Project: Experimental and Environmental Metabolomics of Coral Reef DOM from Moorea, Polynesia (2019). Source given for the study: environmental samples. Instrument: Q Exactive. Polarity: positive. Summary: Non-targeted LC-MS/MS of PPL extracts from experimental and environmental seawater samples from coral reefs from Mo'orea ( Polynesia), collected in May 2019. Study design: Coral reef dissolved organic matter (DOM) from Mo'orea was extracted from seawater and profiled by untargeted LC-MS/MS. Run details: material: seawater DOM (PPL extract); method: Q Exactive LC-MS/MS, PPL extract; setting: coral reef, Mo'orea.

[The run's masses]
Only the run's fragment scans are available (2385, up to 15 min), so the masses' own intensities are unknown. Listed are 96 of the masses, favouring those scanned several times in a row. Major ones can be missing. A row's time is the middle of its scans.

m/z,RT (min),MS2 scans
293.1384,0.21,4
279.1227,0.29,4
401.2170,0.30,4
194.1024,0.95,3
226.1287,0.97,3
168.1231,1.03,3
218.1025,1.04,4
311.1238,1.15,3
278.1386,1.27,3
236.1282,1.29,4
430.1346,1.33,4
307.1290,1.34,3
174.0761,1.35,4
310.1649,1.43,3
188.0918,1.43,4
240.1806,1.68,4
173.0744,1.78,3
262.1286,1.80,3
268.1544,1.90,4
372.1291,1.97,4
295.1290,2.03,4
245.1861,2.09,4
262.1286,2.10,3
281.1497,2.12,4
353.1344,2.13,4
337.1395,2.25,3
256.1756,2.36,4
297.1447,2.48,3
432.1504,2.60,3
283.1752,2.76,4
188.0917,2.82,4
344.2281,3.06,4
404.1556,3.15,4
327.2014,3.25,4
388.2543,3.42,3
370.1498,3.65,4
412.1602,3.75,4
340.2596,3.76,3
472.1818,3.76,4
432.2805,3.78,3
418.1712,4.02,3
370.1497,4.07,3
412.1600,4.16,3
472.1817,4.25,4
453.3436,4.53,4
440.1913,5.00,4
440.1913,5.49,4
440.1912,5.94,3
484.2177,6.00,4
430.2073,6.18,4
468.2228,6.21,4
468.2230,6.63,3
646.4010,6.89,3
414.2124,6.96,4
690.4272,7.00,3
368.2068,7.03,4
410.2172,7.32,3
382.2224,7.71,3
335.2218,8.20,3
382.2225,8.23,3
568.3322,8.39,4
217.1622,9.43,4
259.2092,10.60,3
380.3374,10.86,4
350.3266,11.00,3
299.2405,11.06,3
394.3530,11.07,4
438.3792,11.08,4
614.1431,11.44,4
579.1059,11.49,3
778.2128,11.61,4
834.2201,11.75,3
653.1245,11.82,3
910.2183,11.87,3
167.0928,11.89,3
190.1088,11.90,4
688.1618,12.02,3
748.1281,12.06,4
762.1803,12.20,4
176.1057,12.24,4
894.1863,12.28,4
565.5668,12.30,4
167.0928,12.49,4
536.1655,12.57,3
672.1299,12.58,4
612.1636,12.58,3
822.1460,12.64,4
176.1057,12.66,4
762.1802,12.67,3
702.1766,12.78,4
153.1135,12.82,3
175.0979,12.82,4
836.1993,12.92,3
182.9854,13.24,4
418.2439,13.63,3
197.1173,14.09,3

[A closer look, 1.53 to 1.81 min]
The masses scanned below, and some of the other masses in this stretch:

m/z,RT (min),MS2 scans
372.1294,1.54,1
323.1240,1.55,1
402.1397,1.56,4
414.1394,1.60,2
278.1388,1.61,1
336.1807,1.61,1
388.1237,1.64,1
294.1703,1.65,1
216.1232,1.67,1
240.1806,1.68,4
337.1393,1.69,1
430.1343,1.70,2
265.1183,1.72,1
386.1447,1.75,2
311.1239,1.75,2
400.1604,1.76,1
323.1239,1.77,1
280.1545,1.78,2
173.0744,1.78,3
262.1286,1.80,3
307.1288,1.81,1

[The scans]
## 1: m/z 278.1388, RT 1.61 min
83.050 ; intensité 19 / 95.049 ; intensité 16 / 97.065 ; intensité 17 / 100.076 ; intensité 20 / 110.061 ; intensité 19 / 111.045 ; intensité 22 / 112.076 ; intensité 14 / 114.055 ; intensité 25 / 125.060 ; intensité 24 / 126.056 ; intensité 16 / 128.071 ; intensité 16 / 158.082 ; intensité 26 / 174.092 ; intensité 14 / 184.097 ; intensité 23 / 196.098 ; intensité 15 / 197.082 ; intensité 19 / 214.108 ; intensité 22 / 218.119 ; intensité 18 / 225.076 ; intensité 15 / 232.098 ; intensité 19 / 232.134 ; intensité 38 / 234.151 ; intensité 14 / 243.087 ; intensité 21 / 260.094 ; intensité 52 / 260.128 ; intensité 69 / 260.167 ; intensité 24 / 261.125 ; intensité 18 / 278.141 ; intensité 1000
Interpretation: Neutral losses: H2O to 260.128, CH2O2 to 232.134, C2H4O2 to 218.119. Fragments with one fitting formula: 125.060 C7H9O2+, 114.055 C5H8NO2+, 111.045 C6H7O2+, 100.076 C5H10NO+, 83.050 C5H7O+.

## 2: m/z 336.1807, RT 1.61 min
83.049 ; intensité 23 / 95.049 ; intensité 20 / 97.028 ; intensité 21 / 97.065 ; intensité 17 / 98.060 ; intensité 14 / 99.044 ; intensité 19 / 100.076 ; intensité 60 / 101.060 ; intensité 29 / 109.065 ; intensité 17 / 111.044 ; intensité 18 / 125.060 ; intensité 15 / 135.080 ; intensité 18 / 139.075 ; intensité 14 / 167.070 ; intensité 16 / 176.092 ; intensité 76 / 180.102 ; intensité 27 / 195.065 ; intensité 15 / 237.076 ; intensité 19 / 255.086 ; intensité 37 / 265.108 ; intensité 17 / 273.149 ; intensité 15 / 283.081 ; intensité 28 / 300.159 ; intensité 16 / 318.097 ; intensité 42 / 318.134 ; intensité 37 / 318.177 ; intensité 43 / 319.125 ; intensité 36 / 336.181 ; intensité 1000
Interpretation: Neutral losses: 2 H2O to 300.159. Ion formula probably C18H26NO5+. Confidence 0.66.

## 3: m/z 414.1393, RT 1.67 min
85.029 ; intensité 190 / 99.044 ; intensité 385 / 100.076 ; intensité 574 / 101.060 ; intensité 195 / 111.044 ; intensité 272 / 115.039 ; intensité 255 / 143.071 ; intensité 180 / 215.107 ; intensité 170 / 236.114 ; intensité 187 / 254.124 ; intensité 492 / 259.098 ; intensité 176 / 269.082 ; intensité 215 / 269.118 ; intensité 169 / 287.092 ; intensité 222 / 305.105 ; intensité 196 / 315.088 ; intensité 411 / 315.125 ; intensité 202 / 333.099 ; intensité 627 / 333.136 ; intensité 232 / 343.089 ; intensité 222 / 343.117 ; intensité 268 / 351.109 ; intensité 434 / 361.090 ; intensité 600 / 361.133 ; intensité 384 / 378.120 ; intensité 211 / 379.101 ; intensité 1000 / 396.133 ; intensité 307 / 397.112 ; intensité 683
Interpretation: Neutral losses: NH3 to 397.112, H2O + NH3 to 379.101. Ion formula C18H24NO10+; adduct and structure open.

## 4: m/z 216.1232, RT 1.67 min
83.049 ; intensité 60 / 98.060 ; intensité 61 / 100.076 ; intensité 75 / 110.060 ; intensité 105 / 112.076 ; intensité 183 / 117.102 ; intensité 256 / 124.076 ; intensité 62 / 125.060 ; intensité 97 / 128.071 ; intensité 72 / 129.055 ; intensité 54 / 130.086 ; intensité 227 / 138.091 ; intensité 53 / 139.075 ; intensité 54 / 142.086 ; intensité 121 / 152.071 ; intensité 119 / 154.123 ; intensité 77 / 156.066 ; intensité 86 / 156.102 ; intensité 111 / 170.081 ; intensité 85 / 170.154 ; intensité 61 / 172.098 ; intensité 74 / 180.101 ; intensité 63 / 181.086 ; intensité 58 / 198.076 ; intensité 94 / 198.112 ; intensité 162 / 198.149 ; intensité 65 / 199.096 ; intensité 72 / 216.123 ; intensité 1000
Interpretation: Neutral losses: H2O to 198.112, C2H6O to 170.081, C2H4O2 to 156.102, C3H9NO2 to 125.060. Likely formula C10H17NO4 ([M+H]+, ion C10H18NO4+). Confidence 0.85.

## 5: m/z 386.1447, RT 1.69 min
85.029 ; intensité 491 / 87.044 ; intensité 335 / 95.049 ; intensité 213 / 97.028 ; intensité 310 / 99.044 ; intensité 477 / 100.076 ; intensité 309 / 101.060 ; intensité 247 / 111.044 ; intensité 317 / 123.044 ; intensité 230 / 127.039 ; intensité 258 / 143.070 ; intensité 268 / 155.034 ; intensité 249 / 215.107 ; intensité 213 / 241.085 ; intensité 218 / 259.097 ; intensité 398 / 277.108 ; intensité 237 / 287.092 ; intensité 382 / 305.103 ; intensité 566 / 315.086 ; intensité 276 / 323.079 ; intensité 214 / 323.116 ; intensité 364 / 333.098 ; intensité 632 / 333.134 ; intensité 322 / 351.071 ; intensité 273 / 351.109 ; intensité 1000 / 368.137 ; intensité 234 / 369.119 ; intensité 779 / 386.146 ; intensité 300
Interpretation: Neutral losses: NH3 to 369.119. Ion formula C17H24NO9+; adduct and structure open. Confidence 1.00.

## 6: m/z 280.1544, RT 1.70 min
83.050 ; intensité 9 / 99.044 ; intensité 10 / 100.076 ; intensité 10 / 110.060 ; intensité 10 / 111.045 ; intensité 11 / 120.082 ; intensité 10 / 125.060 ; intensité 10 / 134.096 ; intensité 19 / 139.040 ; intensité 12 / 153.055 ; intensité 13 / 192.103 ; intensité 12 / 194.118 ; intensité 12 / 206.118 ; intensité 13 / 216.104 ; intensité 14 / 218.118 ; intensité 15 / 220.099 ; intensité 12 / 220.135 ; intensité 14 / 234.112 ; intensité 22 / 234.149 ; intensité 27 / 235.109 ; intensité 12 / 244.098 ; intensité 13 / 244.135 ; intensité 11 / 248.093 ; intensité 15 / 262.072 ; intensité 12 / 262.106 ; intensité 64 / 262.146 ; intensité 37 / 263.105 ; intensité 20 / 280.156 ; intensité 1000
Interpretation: Neutral losses: CH2O2 to 234.149, C2H6O to 234.112, C6H10O4 to 134.096. Ion formula probably C15H22NO4+.

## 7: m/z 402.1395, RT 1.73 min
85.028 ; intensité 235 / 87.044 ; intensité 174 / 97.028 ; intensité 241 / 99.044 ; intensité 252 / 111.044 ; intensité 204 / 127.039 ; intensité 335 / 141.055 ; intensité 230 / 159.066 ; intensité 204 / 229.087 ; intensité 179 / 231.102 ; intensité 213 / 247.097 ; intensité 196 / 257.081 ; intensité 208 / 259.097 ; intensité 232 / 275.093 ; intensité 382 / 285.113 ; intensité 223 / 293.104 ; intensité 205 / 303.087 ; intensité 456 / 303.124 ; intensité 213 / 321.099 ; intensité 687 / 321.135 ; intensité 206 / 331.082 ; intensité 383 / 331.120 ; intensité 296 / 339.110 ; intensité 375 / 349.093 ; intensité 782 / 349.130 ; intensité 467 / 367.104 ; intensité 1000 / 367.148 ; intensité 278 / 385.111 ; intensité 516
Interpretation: Likely formula C17H20O10 ([M+NH4]+, ion C17H24NO10+).

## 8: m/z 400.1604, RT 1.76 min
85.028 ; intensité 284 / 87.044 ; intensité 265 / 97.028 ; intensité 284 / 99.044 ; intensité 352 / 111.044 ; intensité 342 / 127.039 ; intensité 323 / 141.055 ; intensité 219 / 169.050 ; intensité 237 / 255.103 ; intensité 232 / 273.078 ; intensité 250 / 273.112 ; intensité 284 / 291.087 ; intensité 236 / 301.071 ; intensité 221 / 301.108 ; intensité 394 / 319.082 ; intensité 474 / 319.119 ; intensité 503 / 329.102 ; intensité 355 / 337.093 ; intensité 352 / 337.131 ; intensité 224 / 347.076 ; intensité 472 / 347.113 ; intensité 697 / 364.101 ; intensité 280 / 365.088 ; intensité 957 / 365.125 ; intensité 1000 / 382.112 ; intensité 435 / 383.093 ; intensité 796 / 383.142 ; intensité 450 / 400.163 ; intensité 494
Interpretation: Likely formula C18H22O9 ([M+NH4]+, ion C18H26NO9+). Confidence 0.94.

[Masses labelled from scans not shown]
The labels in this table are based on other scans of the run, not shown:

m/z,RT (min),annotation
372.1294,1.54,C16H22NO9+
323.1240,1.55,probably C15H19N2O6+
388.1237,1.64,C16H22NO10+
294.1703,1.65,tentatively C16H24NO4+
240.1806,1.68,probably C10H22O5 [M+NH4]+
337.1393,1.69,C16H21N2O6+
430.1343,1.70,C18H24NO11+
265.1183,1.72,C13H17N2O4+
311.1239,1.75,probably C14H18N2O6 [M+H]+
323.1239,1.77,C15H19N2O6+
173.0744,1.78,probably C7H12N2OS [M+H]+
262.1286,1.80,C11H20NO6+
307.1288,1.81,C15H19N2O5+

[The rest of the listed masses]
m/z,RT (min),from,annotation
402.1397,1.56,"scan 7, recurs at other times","probably C17H20O10 [M+NH4]+ (perhaps background, or a peak's tail)"
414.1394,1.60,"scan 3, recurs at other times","probably C18H24NO10+ (perhaps background, or a peak's tail)"
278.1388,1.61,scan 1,unknown
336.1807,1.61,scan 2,tentatively C18H26NO5+
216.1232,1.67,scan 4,probably C10H17NO4 [M+H]+
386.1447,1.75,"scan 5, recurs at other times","C17H24NO9+ (perhaps background, or a peak's tail)"
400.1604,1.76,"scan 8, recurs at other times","probably C18H22O9 [M+NH4]+ (perhaps background, or a peak's tail)"
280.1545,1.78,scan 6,tentatively C15H22NO4+